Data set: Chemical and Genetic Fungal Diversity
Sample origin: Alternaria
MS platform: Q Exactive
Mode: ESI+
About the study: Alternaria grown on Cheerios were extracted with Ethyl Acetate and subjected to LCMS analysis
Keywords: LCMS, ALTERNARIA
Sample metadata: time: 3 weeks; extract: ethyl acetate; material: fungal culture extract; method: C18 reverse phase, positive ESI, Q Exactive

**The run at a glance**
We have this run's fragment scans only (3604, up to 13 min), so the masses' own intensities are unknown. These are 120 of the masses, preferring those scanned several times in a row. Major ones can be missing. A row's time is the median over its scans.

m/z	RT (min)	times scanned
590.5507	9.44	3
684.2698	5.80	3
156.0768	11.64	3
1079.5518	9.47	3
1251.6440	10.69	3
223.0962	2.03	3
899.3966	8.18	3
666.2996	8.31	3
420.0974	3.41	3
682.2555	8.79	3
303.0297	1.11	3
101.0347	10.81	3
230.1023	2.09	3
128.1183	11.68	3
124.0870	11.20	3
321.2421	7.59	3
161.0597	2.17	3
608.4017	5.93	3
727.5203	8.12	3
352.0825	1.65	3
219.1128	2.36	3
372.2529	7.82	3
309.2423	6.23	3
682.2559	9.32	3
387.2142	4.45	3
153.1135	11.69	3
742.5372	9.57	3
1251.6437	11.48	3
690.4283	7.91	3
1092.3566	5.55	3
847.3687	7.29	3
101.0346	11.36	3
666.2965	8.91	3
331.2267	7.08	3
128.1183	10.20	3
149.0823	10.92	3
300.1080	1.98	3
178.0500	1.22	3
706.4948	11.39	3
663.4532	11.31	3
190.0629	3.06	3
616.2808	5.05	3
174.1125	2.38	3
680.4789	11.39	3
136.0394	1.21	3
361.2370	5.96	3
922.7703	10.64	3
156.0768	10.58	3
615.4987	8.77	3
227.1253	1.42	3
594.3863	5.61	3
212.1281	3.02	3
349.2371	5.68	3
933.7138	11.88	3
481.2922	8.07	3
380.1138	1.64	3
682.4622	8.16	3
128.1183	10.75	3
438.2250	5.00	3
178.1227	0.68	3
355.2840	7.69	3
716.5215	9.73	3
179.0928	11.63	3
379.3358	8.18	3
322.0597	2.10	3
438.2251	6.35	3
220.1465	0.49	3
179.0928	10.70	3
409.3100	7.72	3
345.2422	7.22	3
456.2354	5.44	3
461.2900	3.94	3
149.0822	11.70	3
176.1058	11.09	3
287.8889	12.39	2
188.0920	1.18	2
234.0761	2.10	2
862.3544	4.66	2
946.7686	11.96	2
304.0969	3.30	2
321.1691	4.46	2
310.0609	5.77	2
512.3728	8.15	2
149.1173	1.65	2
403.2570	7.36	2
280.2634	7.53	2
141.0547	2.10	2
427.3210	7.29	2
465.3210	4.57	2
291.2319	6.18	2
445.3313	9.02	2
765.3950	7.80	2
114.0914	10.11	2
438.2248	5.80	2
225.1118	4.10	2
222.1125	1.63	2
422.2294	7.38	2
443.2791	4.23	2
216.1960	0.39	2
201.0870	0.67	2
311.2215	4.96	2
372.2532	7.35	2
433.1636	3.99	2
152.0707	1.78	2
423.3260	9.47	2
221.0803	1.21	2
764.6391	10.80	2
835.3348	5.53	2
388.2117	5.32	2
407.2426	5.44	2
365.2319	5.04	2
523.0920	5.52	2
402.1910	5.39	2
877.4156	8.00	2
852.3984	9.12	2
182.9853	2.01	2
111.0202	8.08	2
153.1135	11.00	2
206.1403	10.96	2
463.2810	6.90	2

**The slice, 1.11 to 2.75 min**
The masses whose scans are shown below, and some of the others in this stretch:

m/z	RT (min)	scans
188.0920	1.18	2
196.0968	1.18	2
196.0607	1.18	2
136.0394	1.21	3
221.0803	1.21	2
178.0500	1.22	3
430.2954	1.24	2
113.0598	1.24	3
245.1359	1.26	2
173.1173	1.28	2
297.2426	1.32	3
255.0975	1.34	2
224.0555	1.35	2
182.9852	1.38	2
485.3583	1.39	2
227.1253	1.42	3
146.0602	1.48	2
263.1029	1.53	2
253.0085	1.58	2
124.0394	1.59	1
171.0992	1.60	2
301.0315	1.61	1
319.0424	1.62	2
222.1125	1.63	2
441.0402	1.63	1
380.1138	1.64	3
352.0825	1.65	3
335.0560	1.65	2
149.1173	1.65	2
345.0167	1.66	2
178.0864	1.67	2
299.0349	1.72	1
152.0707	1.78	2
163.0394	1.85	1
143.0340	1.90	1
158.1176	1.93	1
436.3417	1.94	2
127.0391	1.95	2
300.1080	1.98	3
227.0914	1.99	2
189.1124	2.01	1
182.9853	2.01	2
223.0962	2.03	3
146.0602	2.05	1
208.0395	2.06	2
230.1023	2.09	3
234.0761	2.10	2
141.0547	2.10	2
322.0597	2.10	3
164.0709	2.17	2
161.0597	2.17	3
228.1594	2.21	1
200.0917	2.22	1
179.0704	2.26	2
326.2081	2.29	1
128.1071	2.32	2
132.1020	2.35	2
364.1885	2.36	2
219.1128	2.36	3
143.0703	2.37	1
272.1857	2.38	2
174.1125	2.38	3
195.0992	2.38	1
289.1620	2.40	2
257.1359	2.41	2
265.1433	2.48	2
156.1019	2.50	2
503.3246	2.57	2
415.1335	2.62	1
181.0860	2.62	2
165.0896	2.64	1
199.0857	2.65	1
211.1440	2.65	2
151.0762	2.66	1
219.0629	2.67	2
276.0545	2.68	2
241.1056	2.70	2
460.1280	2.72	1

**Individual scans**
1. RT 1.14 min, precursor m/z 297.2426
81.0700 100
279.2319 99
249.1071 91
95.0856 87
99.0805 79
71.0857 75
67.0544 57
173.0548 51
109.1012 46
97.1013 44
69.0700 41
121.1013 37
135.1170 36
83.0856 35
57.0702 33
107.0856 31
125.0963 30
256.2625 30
Assigned product ions: 279.2319 C18H31O2+, 99.0805 C6H11O+, 95.0856 C7H11+, 81.0700 C6H9+, 71.0857 C5H11+, 67.0544 C5H7+. Ion formula C18H33O3+; adduct and structure open. Confidence 1.00.

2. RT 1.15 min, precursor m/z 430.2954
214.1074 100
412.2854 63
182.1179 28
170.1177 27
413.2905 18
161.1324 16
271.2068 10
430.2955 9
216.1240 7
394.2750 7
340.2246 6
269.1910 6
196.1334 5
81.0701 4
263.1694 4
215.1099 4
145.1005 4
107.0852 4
[M+H]+ of C26H39NO4; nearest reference c1(C(C)CC)c(O)c(C(=O)C2C3C(C)CC(C)CC3C=CC2C2(C)OC2C)c(O)n1C, or a close isomer.

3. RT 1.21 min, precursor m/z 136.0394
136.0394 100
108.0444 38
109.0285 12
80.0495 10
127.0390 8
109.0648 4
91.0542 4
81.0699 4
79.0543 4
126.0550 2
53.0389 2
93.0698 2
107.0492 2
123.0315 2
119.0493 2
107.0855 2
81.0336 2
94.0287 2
Ion formula C7H6NO2+; adduct and structure open. Confidence 0.98.

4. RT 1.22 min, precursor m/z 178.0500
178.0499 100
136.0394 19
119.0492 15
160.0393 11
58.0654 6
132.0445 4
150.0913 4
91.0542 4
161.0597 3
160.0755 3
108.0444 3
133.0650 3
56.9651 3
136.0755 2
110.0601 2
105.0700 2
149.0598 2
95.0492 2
Ion formula C9H8NO3+; adduct and structure open. Confidence 1.00.

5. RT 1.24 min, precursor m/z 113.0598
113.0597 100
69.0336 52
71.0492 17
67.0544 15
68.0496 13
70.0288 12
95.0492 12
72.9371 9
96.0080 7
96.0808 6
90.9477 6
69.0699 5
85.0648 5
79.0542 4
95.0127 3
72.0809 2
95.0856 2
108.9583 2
Fragment formulas: 95.0492 C6H7O+, 71.0492 C4H7O+, 69.0336 C4H5O+, 67.0544 C5H7+. Ion formula C6H9O2+; adduct and structure open. Confidence 1.00.
Candidates for C6H10O3 [M+H-H2O]+, with the chance of each: (Hydroxyethyl)methacrylate, C=C(C)C(=O)OCCO: 0.14 | not listed: 0.86

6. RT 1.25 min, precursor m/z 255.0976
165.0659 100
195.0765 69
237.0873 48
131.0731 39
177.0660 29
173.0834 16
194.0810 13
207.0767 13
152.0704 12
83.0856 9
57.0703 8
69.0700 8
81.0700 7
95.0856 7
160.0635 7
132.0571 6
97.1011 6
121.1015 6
Assigned ions: 195.0765 C9H11N2O3+, 165.0659 C8H9N2O2+. Ion formula C11H15N2O5+; adduct and structure open. Confidence 1.00.

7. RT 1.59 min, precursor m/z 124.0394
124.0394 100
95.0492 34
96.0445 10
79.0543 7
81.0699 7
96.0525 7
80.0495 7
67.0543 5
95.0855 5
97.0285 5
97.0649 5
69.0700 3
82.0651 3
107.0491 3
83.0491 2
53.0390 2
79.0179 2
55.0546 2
Mass differences fit HCN to 97.0285, CO to 96.0445, CO2 to 80.0495. Ion formula C6H6NO2+; adduct and structure open. This scan alone may not settle the call.

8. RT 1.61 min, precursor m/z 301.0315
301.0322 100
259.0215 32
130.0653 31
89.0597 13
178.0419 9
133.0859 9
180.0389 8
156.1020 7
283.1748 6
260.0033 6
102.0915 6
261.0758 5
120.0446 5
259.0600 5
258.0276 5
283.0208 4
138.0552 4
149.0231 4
Mass differences fit H2O to 283.0208, C2H2O to 259.0215. Fragment formulas: 283.0208 C13H8NaO6+, 259.0215 C11H8NaO6+, 149.0231 C8H5O3+. Likely formula C13H10O7 ([M+Na]+, ion C13H10NaO7+).

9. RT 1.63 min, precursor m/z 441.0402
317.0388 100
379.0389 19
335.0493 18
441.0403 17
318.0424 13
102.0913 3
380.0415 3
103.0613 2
Formula: undetermined. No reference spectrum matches.

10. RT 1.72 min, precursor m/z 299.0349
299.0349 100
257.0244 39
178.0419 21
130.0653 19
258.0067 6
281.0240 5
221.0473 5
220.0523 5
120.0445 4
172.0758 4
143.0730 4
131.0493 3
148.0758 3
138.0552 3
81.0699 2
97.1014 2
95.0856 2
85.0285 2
Ion formula C13H13Cl2N2O2+; adduct and structure open. Confidence 0.93.

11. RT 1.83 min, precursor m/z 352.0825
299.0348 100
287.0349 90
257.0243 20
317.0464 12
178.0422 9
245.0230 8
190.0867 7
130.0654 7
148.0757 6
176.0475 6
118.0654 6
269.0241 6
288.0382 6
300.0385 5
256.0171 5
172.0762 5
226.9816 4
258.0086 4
Mass differences fit H2O + NH3 to 317.0464. Tentatively CC(=O)Nc1ccc(C(O)C(CO)NC(=O)C(Cl)Cl)cc1 (C13H16Cl2N2O4, [M+NH4]+). Confidence 0.66.
Candidates for C13H16Cl2N2O4 [M+NH4]+, with the chance of each: CC(=O)Nc1ccc(C(O)C(CO)NC(=O)C(Cl)Cl)cc1: 0.66 | CC(=O)Nc1cccc(C(O)C(CO)NC(=O)C(Cl)Cl)c1 (in silico): 0.03 | not listed: 0.31

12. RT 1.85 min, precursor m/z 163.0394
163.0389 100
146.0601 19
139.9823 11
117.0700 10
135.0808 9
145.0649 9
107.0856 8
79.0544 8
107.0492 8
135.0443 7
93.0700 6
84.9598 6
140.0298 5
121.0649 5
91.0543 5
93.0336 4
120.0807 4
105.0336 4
Mass differences fit CO to 135.0443. Small ions: 107.0492 C7H7O+, 93.0336 C6H5O+, 91.0543 C7H7+. Commonly read as 91.0543 (benzyl or tropylium), though other structures fit. Formula: undetermined. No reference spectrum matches.

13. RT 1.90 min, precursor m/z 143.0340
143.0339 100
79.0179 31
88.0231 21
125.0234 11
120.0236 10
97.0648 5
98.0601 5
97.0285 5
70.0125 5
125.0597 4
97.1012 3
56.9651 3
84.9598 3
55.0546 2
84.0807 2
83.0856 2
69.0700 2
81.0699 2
Mass differences fit H2O to 125.0234, CH2O2 to 97.0285, CH2O2 + H2O to 79.0179. Assigned ions: 125.0234 C6H5O3+, 97.0285 C5H5O2+, 79.0179 C5H3O+, 55.0546 C4H7+. Likely formula C6H6O4 ([M+H]+, ion C6H7O4+).

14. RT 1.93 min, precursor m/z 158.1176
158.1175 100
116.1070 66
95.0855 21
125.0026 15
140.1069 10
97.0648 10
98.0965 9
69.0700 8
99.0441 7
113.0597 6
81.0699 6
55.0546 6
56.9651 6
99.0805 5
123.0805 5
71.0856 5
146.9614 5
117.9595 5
Likely formula C8H15NO2 ([M+H]+, ion C8H16NO2+). Confidence 0.75.

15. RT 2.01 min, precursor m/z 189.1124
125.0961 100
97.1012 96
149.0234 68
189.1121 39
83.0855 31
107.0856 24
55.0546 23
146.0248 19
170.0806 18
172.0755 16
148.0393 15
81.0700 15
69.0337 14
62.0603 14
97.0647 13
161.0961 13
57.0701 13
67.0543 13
Likely formula C9H16O4 ([M+H]+, ion C9H17O4+). Confidence 0.93.

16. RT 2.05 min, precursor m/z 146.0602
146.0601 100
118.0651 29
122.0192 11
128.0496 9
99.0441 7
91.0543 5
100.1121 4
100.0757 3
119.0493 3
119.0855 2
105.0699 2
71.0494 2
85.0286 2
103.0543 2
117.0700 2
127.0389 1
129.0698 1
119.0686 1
Assigned ions: 128.0496 C9H6N+, 119.0493 C8H7O+, 118.0651 C8H8N+, 91.0543 C7H7+. Ion formula C9H8NO+; adduct and structure open. Confidence 1.00.

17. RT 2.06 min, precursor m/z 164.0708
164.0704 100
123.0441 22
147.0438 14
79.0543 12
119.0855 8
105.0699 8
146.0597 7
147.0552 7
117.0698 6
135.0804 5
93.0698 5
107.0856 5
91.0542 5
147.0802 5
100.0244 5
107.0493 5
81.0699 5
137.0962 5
Assigned ions: 147.0438 C9H7O2+, 123.0441 C7H7O2+, 105.0699 C8H9+, 79.0543 C6H7+. Tentative composition C9H10NO2+. Confidence 0.78.

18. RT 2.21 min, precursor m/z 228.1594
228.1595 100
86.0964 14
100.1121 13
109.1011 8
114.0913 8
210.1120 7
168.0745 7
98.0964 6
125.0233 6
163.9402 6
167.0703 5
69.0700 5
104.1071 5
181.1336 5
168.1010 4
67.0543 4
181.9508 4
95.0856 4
Fragments: 109.1011 C8H13+, 100.1121 C6H14N+, 86.0964 C5H12N+. Ion formula C12H22NO3+; adduct and structure open. Confidence 0.98.

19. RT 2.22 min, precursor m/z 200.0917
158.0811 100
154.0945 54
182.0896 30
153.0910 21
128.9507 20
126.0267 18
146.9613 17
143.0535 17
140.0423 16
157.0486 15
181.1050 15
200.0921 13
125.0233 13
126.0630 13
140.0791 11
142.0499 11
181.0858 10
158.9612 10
Mass differences fit C2H2O to 158.0811. Ion formula C9H14NO4+; adduct and structure open. Another ion of the same compound would help confirm this.

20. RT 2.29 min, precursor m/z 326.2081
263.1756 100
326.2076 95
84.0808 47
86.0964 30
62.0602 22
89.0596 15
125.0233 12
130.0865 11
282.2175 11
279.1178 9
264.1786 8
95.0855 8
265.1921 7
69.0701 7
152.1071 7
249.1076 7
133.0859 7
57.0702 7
Ion formula C16H28N3O4+; adduct and structure open. Confidence 0.99.

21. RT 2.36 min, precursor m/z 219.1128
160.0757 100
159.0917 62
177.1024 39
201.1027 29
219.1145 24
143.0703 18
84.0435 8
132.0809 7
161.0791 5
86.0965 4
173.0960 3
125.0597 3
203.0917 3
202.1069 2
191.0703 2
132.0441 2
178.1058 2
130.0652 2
Peaks explained: 160.0757 C10H10NO+, 159.0917 C10H11N2+. Likely formula C12H14N2O2 ([M+H]+, ion C12H15N2O2+). Confidence 0.84.

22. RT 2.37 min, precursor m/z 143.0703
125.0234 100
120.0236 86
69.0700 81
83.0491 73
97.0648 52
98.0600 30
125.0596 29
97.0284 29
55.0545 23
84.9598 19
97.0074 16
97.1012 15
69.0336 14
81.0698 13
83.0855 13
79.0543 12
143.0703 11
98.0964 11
Mass differences fit H2O to 125.0596, CH2O2 to 97.0648, C2H4O2 to 83.0491, C2H2O3 to 69.0700. Ion formula C7H11O3+; adduct and structure open. Confidence 0.99.

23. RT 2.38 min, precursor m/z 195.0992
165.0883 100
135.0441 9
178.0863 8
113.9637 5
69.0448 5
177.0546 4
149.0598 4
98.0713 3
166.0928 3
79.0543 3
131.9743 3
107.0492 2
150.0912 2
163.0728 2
Mass differences fit CH2O to 165.0883. Formula: undetermined. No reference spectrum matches.

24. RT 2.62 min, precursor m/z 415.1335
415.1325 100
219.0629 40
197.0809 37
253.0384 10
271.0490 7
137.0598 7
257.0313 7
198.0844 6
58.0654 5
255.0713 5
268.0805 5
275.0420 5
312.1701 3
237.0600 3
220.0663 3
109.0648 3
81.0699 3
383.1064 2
Tentative composition C16H20N6NaO6+. Another ion of the same compound would help confirm this. Confidence 0.85.

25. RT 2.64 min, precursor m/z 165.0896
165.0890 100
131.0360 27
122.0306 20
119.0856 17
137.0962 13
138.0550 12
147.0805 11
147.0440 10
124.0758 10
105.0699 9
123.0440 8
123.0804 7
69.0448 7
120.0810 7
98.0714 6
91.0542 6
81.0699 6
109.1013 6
Small ions: 137.0962 C9H13O+, 124.0758 C7H10NO+, 123.0440 C7H7O2+, 119.0856 C9H11+, 105.0699 C8H9+. Formula: undetermined. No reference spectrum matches.

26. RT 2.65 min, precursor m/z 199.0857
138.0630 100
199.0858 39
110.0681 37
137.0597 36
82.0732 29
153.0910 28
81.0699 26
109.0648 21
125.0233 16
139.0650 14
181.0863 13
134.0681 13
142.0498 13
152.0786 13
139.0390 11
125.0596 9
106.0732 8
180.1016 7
Small ions: 142.0498 C6H8NO3+, 139.0390 C7H7O3+, 125.0233 C6H5O3+, 109.0648 C7H9O+, 81.0699 C6H9+. Formula: undetermined. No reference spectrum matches.

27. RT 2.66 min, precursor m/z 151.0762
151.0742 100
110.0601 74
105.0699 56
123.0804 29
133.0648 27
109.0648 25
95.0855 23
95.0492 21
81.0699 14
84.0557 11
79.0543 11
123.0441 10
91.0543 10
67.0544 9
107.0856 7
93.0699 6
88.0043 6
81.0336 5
Mass differences fit H2O to 133.0648, CO to 123.0804, C2H2O to 109.0648, CH2O2 to 105.0699. Small ions: 123.0804 C8H11O+, 109.0648 C7H9O+, 105.0699 C8H9+, 95.0855 C7H11+, 95.0492 C6H7O+. Formula: undetermined. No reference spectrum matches.

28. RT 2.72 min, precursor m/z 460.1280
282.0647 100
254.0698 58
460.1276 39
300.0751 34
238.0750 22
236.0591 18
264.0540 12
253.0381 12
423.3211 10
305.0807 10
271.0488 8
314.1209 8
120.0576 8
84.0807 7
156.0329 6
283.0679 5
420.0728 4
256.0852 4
Small ions: 84.0807 C5H10N+. Formula candidates: C19H26NO10S+, score 0.09. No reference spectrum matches.

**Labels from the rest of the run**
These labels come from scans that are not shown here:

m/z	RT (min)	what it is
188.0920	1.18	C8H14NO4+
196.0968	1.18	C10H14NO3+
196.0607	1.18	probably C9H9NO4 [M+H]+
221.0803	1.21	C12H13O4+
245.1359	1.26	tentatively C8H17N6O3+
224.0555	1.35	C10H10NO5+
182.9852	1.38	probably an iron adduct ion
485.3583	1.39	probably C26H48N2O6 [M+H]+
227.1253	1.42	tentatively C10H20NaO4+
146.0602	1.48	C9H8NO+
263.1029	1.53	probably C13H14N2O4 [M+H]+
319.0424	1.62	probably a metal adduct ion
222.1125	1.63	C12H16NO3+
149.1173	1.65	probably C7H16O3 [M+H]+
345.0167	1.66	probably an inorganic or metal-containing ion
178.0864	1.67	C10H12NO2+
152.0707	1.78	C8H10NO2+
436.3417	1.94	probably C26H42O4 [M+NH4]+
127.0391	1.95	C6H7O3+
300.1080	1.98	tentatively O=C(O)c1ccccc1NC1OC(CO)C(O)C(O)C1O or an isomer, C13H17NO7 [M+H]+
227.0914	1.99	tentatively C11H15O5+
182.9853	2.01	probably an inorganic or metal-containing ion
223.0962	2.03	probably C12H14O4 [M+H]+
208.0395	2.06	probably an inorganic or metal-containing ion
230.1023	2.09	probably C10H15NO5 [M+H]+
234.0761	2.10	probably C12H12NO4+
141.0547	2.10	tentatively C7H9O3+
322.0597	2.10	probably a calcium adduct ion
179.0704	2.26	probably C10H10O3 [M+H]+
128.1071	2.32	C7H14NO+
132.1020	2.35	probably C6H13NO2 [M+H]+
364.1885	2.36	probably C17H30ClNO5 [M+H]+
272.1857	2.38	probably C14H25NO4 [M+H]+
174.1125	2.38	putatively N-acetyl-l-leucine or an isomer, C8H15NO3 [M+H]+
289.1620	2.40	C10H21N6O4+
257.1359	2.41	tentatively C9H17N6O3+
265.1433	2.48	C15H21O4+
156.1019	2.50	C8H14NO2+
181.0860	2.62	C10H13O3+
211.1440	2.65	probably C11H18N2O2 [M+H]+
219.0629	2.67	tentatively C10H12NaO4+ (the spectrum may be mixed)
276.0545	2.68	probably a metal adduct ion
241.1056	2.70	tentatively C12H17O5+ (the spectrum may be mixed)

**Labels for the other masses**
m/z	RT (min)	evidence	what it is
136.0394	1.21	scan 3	C7H6NO2+
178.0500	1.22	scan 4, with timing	probably [M+H-H2O]+ of the molecule that gives 196.0607 (C9H9NO4)
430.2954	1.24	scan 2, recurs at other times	tentatively CCC(C)c1c(O)c(C(=O)C2C3C(C)CC(C)CC3C=CC2C2(C)OC2C)c(O)n1C or an isomer, C26H39NO4 [M+H]+ (perhaps background, or a peak's tail)
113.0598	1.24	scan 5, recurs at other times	C6H9O2+ (perhaps background, or a peak's tail)
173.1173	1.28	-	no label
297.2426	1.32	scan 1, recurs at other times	C18H33O3+ (perhaps background, or a peak's tail)
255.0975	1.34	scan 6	C11H15N2O5+
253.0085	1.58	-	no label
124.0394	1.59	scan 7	probably C6H6NO2+
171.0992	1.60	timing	probably [M+Na]+ of the molecule that gives 149.1173 (C7H16O3)
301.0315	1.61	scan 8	probably C13H10O7 [M+Na]+
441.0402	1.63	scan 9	no label
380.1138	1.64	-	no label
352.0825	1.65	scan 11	tentatively CC(=O)Nc1ccc(C(O)C(CO)NC(=O)C(Cl)Cl)cc1, C13H16Cl2N2O4 [M+NH4]+
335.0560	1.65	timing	probably [M+H]+ of the molecule that gives 352.0825 (tentatively CC(=O)Nc1ccc(C(O)C(CO)NC(=O)C(Cl)Cl)cc1)
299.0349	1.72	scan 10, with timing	probably [M+H-2H2O]+ of the molecule that gives 352.0825 (tentatively CC(=O)Nc1ccc(C(O)C(CO)NC(=O)C(Cl)Cl)cc1)
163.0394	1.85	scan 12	no label
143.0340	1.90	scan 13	probably C6H6O4 [M+H]+
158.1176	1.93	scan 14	probably C8H15NO2 [M+H]+
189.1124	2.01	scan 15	probably C9H16O4 [M+H]+
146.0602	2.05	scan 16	C9H8NO+
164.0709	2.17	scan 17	tentatively C9H10NO2+
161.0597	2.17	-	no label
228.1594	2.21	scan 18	C12H22NO3+
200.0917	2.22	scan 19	probably C9H14NO4+
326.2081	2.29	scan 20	C16H28N3O4+
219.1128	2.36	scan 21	probably C12H14N2O2 [M+H]+
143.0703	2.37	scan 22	C7H11O3+
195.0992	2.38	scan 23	no label
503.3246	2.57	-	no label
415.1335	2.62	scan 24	tentatively C16H20N6NaO6+
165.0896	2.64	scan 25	no label
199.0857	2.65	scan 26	no label
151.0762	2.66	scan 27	no label
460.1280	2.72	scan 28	no label

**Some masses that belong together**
- At 1.18 min, 2 masses probably come from one molecule, C9H9NO4: 196.0607 [M+H]+ and 178.0500 [M+H-H2O]+.
- At 1.65 min, 3 masses probably come from one molecule, tentatively CC(=O)Nc1ccc(C(O)C(CO)NC(=O)C(Cl)Cl)cc1 (C13H16Cl2N2O4): 352.0825 [M+NH4]+, 335.0560 [M+H]+ and 299.0349 [M+H-2H2O]+.
- At 1.65 min, 2 masses probably come from one molecule, C7H16O3: 149.1173 [M+H]+ and 171.0992 [M+Na]+.